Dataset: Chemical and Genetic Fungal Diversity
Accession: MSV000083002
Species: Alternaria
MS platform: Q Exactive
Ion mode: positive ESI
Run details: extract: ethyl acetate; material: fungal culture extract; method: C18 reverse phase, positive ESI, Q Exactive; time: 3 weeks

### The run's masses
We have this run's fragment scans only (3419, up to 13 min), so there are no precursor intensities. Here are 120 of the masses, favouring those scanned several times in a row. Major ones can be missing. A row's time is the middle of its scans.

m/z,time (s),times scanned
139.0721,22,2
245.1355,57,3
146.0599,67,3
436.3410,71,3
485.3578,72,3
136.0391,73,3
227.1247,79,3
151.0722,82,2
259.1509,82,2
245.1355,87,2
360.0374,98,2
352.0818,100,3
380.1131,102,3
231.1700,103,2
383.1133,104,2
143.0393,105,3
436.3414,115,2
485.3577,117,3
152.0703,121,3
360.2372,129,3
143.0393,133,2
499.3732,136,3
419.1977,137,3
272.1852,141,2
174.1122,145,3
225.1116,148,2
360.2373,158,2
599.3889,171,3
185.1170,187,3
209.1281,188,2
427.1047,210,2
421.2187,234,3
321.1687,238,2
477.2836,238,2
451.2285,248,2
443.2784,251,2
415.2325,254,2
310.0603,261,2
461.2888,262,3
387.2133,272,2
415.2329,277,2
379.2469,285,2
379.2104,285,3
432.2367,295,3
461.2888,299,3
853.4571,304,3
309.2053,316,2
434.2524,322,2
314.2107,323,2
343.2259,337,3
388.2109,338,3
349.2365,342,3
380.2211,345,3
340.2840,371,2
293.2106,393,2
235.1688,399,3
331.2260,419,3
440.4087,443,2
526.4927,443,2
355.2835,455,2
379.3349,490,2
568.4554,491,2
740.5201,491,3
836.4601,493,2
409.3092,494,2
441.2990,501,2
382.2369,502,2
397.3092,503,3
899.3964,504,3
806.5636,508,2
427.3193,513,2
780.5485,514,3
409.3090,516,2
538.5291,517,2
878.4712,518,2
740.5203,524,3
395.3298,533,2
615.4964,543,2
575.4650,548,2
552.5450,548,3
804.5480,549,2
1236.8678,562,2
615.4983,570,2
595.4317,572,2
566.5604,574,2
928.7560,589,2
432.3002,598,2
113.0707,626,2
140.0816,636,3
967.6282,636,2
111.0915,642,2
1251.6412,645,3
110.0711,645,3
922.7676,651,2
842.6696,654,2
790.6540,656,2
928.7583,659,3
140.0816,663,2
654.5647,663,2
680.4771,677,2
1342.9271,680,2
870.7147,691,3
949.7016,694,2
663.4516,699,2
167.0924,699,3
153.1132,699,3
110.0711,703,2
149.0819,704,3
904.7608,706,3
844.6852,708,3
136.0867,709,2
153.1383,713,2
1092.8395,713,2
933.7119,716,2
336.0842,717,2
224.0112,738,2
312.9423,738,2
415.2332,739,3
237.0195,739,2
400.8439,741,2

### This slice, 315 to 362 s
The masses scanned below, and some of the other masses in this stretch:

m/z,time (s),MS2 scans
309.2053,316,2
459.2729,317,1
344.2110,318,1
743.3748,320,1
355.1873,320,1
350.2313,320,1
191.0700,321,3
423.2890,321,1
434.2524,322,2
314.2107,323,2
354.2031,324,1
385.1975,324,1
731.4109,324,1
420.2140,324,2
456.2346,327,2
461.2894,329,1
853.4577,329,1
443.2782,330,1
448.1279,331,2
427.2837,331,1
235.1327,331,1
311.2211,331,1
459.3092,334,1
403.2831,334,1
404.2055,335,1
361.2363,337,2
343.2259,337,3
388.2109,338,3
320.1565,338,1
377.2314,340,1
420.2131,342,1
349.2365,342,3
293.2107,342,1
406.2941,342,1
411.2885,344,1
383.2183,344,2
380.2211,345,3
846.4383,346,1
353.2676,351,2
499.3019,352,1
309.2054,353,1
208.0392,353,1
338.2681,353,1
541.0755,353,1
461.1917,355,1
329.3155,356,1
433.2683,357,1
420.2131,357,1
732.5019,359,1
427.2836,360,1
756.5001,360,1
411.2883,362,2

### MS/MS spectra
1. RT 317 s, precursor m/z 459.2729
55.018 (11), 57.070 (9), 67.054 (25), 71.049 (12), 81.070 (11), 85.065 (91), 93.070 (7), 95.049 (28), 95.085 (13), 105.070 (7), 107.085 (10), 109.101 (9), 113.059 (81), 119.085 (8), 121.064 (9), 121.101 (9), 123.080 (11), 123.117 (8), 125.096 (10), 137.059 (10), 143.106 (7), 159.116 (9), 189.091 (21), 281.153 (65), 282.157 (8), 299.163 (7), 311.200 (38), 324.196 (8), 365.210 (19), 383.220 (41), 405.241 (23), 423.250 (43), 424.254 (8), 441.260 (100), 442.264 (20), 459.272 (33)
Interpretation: Fragment formulas: 383.220 C24H31O4+, 281.153 C19H21O2+, 113.059 C6H9O2+, 85.065 C5H9O+. C27H39O6+; most likely C27H38O6 as [M+H]+. No structure assigned. Confidence 0.72.

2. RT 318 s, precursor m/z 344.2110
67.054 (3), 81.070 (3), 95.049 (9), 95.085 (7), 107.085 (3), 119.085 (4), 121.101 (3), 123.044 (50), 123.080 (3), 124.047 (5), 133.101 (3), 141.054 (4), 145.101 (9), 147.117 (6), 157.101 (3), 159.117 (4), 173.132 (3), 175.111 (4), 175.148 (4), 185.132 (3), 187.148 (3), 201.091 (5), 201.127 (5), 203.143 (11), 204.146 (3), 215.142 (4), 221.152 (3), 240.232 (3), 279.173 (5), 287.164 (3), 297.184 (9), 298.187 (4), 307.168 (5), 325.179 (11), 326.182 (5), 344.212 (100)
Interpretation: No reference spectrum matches. Formula: undetermined. Low-mass fragments fit 147.117 C11H15+, 145.101 C11H13+, 123.044 C7H7O2+, 95.085 C7H11+, 95.049 C6H7O+.

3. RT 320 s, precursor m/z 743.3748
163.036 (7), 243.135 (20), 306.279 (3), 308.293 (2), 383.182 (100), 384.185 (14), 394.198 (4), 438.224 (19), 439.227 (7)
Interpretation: Assigned product ions: 383.182 C21H28NaO5+, 243.135 C14H20NaO2+. Tentative composition C42H56NaO10+. Confidence 0.87.

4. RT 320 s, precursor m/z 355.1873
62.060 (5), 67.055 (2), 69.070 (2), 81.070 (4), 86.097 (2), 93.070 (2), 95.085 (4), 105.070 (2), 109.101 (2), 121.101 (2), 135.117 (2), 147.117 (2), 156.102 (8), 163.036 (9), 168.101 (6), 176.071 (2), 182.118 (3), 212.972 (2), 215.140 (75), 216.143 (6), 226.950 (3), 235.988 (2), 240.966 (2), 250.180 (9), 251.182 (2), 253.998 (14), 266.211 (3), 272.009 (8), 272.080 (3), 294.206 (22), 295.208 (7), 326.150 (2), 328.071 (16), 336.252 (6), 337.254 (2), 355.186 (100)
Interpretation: C20H28NaO4+; most likely C20H28O4 as [M+Na]+. No structure assigned. This scan alone may not settle the call. Confidence 0.74.

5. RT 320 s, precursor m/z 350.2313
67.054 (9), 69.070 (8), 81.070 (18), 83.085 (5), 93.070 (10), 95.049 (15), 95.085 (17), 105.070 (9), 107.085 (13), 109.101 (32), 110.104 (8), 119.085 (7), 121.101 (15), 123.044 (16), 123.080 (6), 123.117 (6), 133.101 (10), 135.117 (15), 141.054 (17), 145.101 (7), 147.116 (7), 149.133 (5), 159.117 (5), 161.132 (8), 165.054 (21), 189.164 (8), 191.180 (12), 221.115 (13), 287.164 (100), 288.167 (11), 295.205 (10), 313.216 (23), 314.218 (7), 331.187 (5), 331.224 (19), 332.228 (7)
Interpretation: Elutes with scan 4, and the two masses fit one molecule, C20H28O4, as [M+Na]+ there and [M+NH4]+ here. That would make the ion C20H32NO4+.

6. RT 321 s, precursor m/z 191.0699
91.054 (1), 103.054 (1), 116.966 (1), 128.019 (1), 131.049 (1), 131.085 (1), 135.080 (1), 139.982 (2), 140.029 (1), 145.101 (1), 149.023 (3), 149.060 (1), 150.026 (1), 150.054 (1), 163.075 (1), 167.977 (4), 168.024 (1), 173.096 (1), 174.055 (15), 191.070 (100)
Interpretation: Probably not a sample metabolite as such: calcium adduct ion, CaC5H15N2O3+. Confidence 0.57.

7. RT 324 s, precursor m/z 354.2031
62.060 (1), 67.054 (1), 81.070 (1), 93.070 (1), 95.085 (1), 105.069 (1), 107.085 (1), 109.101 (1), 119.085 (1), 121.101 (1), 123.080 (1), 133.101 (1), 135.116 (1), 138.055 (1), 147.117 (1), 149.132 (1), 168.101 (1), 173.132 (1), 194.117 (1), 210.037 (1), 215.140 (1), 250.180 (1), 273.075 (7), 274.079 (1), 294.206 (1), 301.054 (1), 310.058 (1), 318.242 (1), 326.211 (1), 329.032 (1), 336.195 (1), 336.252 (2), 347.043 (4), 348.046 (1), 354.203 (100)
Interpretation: Tentative composition C17H33KNO4+. Another ion of the same compound would help confirm this.

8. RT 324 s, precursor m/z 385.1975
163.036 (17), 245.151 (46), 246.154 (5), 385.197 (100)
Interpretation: C21H30NaO5+; most likely C21H30O5 as [M+Na]+. No structure assigned. Confidence 0.72.
Chance of each structure for C21H30O5 [M+Na]+:
- Talarolutin A, CC1CC(=O)C2=C(O1)OC1(C)CCC3C(C)(C)C(O)CC(=O)C3(C)C1C2, p=0.06
- CC1CC(=O)C2=C(O1)OC1(C)CCC3(O)C(C)(C)CCC(=O)C3(C)C1C2, p=0.04
- something else, p=0.90

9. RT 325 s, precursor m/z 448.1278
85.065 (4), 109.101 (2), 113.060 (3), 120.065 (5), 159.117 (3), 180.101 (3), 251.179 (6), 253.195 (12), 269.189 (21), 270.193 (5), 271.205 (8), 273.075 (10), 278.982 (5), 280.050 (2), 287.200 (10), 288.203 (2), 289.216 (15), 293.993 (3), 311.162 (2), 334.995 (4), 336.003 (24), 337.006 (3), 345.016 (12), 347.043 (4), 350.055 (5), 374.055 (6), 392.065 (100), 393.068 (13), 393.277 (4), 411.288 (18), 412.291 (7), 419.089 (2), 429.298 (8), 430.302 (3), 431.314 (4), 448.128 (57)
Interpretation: Likely metal adduct ion. Confidence 0.50.

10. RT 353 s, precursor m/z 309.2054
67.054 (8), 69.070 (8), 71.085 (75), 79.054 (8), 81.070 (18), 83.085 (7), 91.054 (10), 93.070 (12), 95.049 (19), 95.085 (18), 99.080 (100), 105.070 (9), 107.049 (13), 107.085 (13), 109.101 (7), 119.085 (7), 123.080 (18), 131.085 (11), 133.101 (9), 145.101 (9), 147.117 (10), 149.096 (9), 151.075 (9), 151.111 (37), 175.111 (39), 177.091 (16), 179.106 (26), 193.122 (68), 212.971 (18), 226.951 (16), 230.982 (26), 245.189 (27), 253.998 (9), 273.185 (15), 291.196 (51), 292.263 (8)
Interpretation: A weak lead: FA 18:4;O2, C18H28O4, [M+H]+. Confidence 0.67.

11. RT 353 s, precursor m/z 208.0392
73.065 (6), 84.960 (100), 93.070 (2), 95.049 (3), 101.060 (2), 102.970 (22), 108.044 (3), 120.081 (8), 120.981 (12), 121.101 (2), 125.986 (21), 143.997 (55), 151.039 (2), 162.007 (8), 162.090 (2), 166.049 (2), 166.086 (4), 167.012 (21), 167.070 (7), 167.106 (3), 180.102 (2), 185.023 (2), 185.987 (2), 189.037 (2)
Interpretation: Likely inorganic or metal-containing ion. This scan alone may not settle the call. Confidence 0.78.

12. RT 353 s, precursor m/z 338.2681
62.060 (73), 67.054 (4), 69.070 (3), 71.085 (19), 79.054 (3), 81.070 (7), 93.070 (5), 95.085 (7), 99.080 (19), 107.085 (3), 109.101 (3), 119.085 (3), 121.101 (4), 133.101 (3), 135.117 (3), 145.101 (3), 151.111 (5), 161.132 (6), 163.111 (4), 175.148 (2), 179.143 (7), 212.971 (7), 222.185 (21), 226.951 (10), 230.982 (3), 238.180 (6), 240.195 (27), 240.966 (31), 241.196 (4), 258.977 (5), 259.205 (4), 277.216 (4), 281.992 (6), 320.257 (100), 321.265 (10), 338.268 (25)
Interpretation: Fragment formulas: 320.257 C20H34NO2+, 240.195 C14H26NO2+, 62.060 C2H8NO+. Likely the lipid NAE 18:3;O (C20H35NO3, [M+H]+). Confidence 0.82.

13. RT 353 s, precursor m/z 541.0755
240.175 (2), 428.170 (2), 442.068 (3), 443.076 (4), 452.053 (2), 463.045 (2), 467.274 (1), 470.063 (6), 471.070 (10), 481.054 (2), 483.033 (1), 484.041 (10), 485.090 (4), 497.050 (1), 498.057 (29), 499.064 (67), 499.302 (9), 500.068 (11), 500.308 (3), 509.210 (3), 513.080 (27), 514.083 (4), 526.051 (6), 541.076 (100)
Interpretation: C29H17O11+; most likely C29H16O11 as [M+H]+. No structure assigned. Confidence 0.81.

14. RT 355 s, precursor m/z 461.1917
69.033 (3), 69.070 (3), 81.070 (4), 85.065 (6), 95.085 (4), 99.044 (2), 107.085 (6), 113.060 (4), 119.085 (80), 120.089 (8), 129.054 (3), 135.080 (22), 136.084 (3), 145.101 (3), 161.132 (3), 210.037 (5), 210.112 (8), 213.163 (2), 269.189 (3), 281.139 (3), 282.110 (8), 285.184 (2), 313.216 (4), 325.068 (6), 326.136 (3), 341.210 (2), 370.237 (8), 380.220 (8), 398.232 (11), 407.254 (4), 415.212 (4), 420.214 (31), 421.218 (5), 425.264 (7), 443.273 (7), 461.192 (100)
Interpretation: C26H30NaO6+; most likely C26H30O6 as [M+Na]+. No structure assigned. This scan alone may not settle the call. Confidence 0.72.

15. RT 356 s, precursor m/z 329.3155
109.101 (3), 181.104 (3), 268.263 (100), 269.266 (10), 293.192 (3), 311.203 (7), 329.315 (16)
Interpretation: Likely N,N-dimethyl-3-(tetradecanoylamino)propan-1-amine oxide, CCCCCCCCCCCCCC(=O)NCCC[N+](C)(C)[O-] or a close isomer (C19H40N2O2, [M+H]+). Confidence 0.71. Likely class: Fatty Acyls.

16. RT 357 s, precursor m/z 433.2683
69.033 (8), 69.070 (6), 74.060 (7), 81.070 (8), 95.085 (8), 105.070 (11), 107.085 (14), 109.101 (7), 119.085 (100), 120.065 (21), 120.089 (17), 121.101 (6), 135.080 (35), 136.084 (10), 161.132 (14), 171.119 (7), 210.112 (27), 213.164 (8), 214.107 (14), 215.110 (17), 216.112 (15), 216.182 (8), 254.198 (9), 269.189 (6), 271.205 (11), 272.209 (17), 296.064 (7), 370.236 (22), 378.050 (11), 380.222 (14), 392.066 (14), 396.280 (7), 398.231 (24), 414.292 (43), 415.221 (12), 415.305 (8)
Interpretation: Tentative composition C24H37N2O5+. This scan alone may not settle the call. Confidence 0.72.

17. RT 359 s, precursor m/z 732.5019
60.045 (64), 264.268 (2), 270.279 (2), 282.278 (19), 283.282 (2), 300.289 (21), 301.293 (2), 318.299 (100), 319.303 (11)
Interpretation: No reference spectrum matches. Formula candidates: C42H70NO9+ 0.65. The first would be C42H69NO9 as [M+H]+. Under C42H70NO9+: assigned ions: 318.299 C18H40NO3+, 300.289 C18H38NO2+, 60.045 C2H6NO+.

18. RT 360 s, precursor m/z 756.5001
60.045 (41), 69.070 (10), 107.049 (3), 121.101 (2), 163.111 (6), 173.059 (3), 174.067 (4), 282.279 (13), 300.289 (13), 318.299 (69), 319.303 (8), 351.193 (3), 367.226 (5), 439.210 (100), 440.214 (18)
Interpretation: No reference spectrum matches. Formula: undetermined. Low-mass fragments fit 163.111 C11H15O+, 69.070 C5H9+, 60.045 C2H6NO+.

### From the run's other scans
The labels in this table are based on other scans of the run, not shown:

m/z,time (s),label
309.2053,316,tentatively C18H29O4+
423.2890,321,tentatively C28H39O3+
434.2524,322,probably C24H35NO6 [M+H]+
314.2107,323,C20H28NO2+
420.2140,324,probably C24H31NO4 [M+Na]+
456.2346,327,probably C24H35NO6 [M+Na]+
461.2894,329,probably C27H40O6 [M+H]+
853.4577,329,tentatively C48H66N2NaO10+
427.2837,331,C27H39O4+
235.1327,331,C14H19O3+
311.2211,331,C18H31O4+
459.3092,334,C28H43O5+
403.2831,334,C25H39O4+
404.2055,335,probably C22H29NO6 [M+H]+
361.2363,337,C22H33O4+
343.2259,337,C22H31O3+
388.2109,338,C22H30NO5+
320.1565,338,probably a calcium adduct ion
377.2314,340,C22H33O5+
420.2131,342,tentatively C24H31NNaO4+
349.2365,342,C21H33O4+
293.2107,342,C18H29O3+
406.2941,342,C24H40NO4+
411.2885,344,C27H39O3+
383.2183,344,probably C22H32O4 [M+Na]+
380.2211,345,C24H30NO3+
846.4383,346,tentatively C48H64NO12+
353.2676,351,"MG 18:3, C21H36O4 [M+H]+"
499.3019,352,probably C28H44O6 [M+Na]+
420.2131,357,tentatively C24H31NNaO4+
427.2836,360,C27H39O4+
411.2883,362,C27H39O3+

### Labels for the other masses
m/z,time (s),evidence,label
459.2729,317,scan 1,probably C27H38O6 [M+H]+
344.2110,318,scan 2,unknown
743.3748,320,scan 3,tentatively C42H56NaO10+
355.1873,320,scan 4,probably C20H28O4 [M+Na]+
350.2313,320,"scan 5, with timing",probably [M+NH4]+ of the molecule that gives 355.1873 (C20H28O4)
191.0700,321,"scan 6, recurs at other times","probably a calcium adduct ion (perhaps background, or a peak's tail)"
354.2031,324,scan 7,tentatively C17H33KNO4+
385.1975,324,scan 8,probably C21H30O5 [M+Na]+
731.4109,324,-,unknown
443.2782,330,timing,probably [M+H-H2O]+ of the molecule that gives 461.2894 (C27H40O6)
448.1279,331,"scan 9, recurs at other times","probably a metal adduct ion (perhaps background, or a peak's tail)"
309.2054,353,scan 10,"tentatively FA 18:4;O2, C18H28O4 [M+H]+"
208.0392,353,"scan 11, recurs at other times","probably an inorganic or metal-containing ion (perhaps background, or a peak's tail)"
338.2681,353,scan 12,"likely NAE 18:3;O, C20H35NO3 [M+H]+"
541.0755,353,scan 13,probably C29H16O11 [M+H]+
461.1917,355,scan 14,probably C26H30O6 [M+Na]+
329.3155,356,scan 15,"likely N,N-dimethyl-3-(tetradecanoylamino)propan-1-amine oxide or an isomer, C19H40N2O2 [M+H]+, usually a lab contaminant"
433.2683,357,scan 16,tentatively C24H37N2O5+
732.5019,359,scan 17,unknown
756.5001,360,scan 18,unknown

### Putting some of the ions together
- At 320 s, 2 masses probably come from one molecule, C20H28O4: 355.1873 [M+Na]+ and 350.2313 [M+NH4]+.
- At 329 s, 2 masses probably come from one molecule, C27H40O6: 461.2894 [M+H]+ and 443.2782 [M+H-H2O]+.